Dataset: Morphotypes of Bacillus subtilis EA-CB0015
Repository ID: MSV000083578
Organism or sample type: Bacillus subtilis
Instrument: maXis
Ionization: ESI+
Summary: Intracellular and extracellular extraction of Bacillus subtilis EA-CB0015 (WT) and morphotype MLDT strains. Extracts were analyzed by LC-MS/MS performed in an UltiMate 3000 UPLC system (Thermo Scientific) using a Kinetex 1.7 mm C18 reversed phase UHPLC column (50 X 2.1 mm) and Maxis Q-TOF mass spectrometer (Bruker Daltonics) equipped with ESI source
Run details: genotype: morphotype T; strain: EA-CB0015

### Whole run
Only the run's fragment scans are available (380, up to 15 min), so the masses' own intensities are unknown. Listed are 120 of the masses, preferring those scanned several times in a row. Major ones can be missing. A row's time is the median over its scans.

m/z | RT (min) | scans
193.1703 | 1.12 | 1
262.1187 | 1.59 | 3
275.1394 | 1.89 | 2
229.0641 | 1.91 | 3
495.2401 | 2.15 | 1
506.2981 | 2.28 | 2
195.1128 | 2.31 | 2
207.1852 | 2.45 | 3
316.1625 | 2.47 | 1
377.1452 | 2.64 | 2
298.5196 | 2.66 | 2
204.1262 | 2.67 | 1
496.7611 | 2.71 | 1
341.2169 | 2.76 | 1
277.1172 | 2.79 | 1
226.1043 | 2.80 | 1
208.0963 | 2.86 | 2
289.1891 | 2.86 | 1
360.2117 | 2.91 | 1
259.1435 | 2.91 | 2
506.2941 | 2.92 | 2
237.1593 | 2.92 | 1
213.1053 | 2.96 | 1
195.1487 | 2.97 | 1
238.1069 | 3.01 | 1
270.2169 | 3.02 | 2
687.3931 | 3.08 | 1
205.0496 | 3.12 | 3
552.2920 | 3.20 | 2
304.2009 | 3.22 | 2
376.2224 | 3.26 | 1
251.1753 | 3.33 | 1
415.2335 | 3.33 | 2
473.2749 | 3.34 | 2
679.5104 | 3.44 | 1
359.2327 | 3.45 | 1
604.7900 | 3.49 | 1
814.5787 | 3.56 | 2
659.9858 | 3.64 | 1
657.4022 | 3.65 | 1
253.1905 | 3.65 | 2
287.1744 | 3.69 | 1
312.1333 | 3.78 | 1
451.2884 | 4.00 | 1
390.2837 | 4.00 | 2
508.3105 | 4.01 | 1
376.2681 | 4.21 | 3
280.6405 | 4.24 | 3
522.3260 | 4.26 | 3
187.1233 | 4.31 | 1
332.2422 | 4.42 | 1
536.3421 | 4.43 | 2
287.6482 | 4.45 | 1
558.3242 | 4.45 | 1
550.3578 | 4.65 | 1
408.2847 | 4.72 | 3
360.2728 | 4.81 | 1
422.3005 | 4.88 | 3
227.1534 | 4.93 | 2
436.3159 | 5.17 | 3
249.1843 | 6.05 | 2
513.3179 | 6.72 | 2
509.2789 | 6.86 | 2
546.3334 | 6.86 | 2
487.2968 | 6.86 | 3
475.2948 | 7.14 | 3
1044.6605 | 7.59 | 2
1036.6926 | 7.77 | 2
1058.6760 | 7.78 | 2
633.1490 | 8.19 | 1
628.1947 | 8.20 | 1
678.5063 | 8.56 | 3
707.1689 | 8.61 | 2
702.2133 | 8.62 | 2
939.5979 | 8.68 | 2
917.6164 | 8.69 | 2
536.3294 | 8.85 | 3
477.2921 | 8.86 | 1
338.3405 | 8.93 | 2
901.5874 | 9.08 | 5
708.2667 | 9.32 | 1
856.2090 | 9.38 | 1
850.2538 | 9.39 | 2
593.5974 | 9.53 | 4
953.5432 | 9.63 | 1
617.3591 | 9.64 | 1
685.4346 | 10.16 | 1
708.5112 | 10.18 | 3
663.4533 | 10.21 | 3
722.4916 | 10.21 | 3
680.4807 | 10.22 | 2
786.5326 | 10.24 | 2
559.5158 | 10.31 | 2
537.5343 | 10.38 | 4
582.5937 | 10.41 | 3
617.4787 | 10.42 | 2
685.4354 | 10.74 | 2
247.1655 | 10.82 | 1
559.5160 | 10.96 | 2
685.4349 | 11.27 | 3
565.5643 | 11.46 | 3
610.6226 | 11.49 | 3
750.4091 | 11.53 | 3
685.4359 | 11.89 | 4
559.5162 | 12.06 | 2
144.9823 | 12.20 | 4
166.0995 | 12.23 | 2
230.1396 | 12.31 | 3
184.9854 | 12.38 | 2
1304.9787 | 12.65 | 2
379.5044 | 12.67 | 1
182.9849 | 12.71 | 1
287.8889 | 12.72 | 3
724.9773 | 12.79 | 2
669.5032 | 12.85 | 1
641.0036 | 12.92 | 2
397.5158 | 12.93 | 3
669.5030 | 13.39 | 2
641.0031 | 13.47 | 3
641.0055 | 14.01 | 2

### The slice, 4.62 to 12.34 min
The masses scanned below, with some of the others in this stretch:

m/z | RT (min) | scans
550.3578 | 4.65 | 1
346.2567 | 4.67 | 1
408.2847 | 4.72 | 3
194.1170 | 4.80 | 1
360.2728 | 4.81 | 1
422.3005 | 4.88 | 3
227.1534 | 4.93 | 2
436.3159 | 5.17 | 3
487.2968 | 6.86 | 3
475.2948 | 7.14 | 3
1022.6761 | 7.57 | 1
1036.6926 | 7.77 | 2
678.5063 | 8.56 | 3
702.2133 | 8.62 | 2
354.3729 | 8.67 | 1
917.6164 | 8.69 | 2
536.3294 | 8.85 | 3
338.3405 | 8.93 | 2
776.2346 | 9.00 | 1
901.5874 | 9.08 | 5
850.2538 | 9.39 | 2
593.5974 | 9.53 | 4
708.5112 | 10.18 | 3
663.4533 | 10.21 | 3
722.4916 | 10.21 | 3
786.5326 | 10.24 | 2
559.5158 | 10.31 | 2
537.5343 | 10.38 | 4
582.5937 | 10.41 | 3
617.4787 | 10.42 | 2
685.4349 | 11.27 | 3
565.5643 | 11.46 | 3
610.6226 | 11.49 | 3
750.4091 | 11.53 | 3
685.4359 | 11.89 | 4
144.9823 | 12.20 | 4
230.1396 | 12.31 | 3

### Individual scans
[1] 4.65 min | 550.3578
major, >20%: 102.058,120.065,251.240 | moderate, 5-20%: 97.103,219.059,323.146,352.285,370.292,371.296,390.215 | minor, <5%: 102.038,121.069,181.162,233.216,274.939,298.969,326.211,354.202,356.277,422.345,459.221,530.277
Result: Low-mass fragments fit 120.065 C4H10NO3+, 97.103 C7H13+.

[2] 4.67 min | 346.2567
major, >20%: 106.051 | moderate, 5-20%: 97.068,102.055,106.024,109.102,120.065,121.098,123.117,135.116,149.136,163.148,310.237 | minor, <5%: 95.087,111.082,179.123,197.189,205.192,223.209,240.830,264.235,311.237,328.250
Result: Best ion formula, uncertain: C18H36NO5+. Confidence 0.84. Likely class: Carboxylic acids and derivatives.
Peak formulas, by exact mass:
- m/z 102.055 C4H8NO2+
- m/z 106.051 C3H8NO3+
- m/z 109.102 C8H13+
- m/z 111.082 C7H11O+
- m/z 120.065 C4H10NO3+
- m/z 123.117 C9H15+
- m/z 135.116 C10H15+
- m/z 163.148 C12H19+
- m/z 310.237 C18H32NO3+ loss of 2 H2O

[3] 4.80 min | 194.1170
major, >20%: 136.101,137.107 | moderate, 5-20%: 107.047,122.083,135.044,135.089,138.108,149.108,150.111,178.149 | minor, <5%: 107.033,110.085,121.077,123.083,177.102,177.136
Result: Best ion formula, uncertain: C11H16NO2+. Much of the strong signal is not assigned to this ion.

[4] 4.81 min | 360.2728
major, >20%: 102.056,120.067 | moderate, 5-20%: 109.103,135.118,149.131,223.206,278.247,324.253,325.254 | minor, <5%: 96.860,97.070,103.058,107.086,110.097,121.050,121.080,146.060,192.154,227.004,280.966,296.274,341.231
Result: C19H38NO5+; most likely C19H37NO5 as [M+H]+. No structure assigned. Confidence 0.94. Likely class: Carboxylic acids and derivatives.
Structure candidates for C19H37NO5 [M+H]+, most likely first:
- 0.09 CC(O)C(NC(=O)CCCCCCCCCCCCCCO)C(=O)O (in silico)
- 0.05 CCCCCCCCCCCCC(O)CC(=O)NC(C(=O)O)C(C)O (in silico)
- 0.03 4-hydroxy-2-(3-hydroxypentadecanoylamino)butanoic acid, CCCCCCCCCCCCC(O)CC(=O)NC(CCO)C(=O)O (in silico)
- 0.83 something else
Peak formulas, by exact mass:
- m/z 102.056 C4H8NO2+
- m/z 109.103 C8H13+
- m/z 110.097 C7H12N+
- m/z 120.067 C4H10NO3+
- m/z 135.118 C10H15+
- m/z 146.060 C9H8NO+
- m/z 223.206 C15H27O+
- m/z 278.247 C18H32NO+
- m/z 324.253 C19H34NO3+ loss of 2 H2O

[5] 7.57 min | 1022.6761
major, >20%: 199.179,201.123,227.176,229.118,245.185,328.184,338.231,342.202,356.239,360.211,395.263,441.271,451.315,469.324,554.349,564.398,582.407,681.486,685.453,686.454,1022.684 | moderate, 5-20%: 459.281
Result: Level 3: C52H91N7O13 | [M+H]+ | Surfactin B or isomer | CC(C)CCCCCCCCC1CC(=O)NC(CCC(=O)O)C(=O)NC(CC(C)C)C(=O)NC(CC(C)C)C(=O)NC(C(C)C)C(=O)NC(CC(=O)O)C(=O)NC(CC(C)C)C(=O)NC(CC(C)C)C(=O)O1 The spectrum does not place double bonds or branches. Compound class: Organic acids and derivatives / Peptidomimetics.
Peak formulas, by exact mass:
- m/z 227.176 C12H23N2O2+
- m/z 1022.684 C52H92N7O13+ (precursor)

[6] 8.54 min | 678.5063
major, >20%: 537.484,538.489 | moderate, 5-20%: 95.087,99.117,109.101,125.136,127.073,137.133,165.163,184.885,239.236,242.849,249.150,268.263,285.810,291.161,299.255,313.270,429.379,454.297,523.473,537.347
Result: Fragments are those of a phosphatidylethanolamine. Mass fits PE 31:0, C36H72NO8P, as [M+H]+.
Peak formulas, by exact mass:
- m/z 99.117 C7H15+
- m/z 109.101 C8H13+
- m/z 137.133 C10H17+
- m/z 165.163 C12H21+
- m/z 239.236 C16H31O+
- m/z 249.150 C15H21O3+
- m/z 268.263 C17H34NO+
- m/z 291.161 C17H23O4+
- m/z 454.297 C21H45NO7P+
- m/z 523.473 C33H63O4+

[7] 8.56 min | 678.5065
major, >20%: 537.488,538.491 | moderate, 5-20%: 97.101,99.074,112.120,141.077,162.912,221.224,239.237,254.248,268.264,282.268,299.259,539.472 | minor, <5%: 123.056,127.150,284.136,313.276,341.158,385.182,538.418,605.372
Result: Fragments are those of a phosphatidylethanolamine. Mass fits PE 31:0, C36H72NO8P, as [M+H]+.
Peak formulas, by exact mass:
- m/z 97.101 C7H13+
- m/z 127.150 C9H19+
- m/z 239.237 C16H31O+
- m/z 254.248 C16H32NO+
- m/z 268.264 C17H34NO+
- m/z 299.259 C18H35O3+
- m/z 313.276 C19H37O3+
- m/z 537.488 C34H65O4+
- m/z 539.472 C33H63O5+

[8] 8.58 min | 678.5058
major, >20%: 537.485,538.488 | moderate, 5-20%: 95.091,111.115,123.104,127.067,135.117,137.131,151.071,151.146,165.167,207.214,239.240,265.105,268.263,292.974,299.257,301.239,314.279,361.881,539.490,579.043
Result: Fragments are those of a phosphatidylethanolamine. Mass fits PE 31:0, C36H72NO8P, as [M+H]+.
Peak formulas, by exact mass:
- m/z 135.117 C10H15+
- m/z 268.263 C17H34NO+
- m/z 299.257 C18H35O3+
- m/z 301.239 C17H33O4+

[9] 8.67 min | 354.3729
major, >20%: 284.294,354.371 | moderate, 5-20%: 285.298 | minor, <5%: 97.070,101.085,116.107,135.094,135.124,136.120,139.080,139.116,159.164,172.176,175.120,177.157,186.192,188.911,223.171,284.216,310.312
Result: C23H48NO+; most likely C23H47NO as [M+H]+. No structure assigned. Confidence 0.90.
Peak formulas, by exact mass:
- m/z 116.107 C6H14NO+
- m/z 284.294 C18H38NO+ loss of C5H10
- m/z 310.312 C20H40NO+ loss of C3H8
- m/z 354.371 C23H48NO+ (precursor)

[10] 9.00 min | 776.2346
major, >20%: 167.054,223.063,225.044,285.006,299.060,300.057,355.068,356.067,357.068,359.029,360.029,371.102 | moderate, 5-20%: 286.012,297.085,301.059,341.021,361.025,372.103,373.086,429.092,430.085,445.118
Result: Likely siloxane background ion. Confidence 0.95.

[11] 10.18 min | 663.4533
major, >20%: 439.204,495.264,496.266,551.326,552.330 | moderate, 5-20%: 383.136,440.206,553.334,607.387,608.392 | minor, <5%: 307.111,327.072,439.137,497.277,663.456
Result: Level 2: Tris(2,4-di-tert-butylphenyl)phosphate | C42H63O4P | [M+H]+ | CC(C)(C)c1cc(C(C)(C)C)ccc1OP(=O)(Oc1ccc(C(C)(C)C)cc1C(C)(C)C)Oc1ccc(C(C)(C)C)cc1C(C)(C)C. Belongs to Organic acids and derivatives > Organic phosphoric acids and derivatives.
Peak formulas, by exact mass:
- m/z 439.204 C26H32O4P+
- m/z 495.264 C30H40O4P+
- m/z 551.326 C34H48O4P+
- m/z 663.456 C42H64O4P+ (precursor)

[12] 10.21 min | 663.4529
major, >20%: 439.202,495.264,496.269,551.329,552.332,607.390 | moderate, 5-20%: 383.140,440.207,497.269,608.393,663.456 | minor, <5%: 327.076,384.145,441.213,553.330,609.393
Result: [M+H]+, C42H63O4P, CC(C)(C)c1ccc(OP(=O)(Oc2ccc(C(C)(C)C)cc2C(C)(C)C)Oc2ccc(C(C)(C)C)cc2C(C)(C)C)c(C(C)(C)C)c1, Tris(2,4-di-tert-butylphenyl)phosphate [level 2]. (Organic acids and derivatives > Organic phosphoric acids and derivatives).
Peak formulas, by exact mass:
- m/z 383.140 C22H24O4P+
- m/z 439.202 C26H32O4P+
- m/z 495.264 C30H40O4P+
- m/z 551.329 C34H48O4P+
- m/z 607.390 C38H56O4P+ loss of C4H8
- m/z 663.456 C42H64O4P+ (precursor)

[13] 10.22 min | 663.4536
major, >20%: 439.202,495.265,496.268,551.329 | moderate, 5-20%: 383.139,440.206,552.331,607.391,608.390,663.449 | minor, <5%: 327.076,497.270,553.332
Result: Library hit: Tris(2,4-di-tert-butylphenyl)phosphate; C42H63O4P; [M+H]+; CC(C)(C)c1ccc(OP(=O)(Oc2ccc(C(C)(C)C)cc2C(C)(C)C)Oc2ccc(C(C)(C)C)cc2C(C)(C)C)c(C(C)(C)C)c1. Compound class: Organic acids and derivatives / Organic phosphoric acids and derivatives.
Peak formulas, by exact mass:
- m/z 383.139 C22H24O4P+
- m/z 439.202 C26H32O4P+
- m/z 495.265 C30H40O4P+
- m/z 551.329 C34H48O4P+
- m/z 607.391 C38H56O4P+ loss of C4H8
- m/z 663.449 C42H64O4P+ (precursor)

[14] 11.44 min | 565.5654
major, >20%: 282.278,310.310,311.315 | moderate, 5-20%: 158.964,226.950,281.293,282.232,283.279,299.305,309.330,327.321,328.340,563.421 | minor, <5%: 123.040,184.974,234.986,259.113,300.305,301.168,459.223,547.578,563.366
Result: C36H73N2O2+; most likely C36H72N2O2 as [M+H]+. No structure assigned. Confidence 0.95. Likely class: Fatty Acyls.
Structure candidates for C36H72N2O2 [M+H]+, most likely first:
- 0.56 N-[2-(hexadecanoylamino)ethyl]octadecanamide, CCCCCCCCCCCCCCCCCC(=O)NCCNC(=O)CCCCCCCCCCCCCCC
- 0.44 something else
Peak formulas, by exact mass:
- m/z 281.293 C18H37N2+
- m/z 282.278 C18H36NO+
- m/z 299.305 C18H39N2O+
- m/z 309.330 C20H41N2+
- m/z 310.310 C20H40NO+

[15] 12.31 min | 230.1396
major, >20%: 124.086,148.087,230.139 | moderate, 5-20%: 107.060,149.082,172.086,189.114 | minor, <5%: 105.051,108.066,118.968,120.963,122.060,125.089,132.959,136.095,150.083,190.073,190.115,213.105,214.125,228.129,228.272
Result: The ion is C12H16N5+. Confidence 1.00. Likely class: Diazines.
Peak formulas, by exact mass:
- m/z 107.060 C6H7N2+
- m/z 124.086 C6H10N3+
- m/z 148.087 C8H10N3+ loss of C4H6N2
- m/z 149.082 C7H9N4+ loss of C5H7N
- m/z 172.086 C10H10N3+ loss of C2H6N2
- m/z 189.114 C10H13N4+ loss of C2H3N
- m/z 230.139 C12H16N5+ (precursor)

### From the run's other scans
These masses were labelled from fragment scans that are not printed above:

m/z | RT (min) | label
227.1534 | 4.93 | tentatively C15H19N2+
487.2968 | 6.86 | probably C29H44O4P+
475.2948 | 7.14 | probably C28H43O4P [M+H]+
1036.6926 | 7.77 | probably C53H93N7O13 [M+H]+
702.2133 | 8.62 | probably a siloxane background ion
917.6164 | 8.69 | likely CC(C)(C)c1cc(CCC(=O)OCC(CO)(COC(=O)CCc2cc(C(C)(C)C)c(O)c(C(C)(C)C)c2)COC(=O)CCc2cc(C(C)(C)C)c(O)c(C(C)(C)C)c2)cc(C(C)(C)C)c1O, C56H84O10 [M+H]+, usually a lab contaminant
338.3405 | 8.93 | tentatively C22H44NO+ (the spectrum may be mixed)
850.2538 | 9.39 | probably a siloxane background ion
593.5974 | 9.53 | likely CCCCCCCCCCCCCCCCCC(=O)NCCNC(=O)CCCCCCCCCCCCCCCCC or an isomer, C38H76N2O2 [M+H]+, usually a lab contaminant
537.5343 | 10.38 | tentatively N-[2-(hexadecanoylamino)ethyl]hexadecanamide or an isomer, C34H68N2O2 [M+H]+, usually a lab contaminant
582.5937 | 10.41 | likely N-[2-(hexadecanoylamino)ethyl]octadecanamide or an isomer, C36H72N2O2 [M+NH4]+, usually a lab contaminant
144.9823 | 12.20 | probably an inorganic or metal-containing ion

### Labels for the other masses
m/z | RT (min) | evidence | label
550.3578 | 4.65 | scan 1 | not assigned
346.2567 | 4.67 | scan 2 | tentatively C18H36NO5+
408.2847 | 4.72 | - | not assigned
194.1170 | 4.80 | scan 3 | tentatively C11H16NO2+ (the spectrum may be mixed)
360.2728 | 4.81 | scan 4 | probably C19H37NO5 [M+H]+
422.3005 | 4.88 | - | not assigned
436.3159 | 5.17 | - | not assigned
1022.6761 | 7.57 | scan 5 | tentatively Surfactin B or an isomer, C52H91N7O13 [M+H]+
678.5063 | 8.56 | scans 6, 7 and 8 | PE 31:0, C36H72NO8P [M+H]+
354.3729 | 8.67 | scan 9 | probably C23H47NO [M+H]+
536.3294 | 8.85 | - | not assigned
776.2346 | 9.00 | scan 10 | probably a siloxane background ion
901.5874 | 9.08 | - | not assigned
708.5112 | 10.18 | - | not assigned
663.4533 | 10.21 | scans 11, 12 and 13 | putatively Tris(2,4-di-tert-butylphenyl)phosphate, C42H63O4P [M+H]+, usually a lab contaminant
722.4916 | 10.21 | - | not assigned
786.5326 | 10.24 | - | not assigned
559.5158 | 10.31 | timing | probably [M+Na]+ of the molecule that gives 537.5343 (tentatively N-[2-(hexadecanoylamino)ethyl]hexadecanamide or an isomer), usually a lab contaminant
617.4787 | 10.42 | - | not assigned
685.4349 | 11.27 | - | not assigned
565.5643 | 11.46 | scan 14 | probably C36H72N2O2 [M+H]+
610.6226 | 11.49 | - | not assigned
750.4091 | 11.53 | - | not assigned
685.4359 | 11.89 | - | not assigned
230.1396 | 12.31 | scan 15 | C12H16N5+

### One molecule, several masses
- At 10.38 min, 2 masses probably come from one molecule, tentatively N-[2-(hexadecanoylamino)ethyl]hexadecanamide or an isomer (C34H68N2O2), usually a lab contaminant: 537.5343 [M+H]+ and 559.5158 [M+Na]+.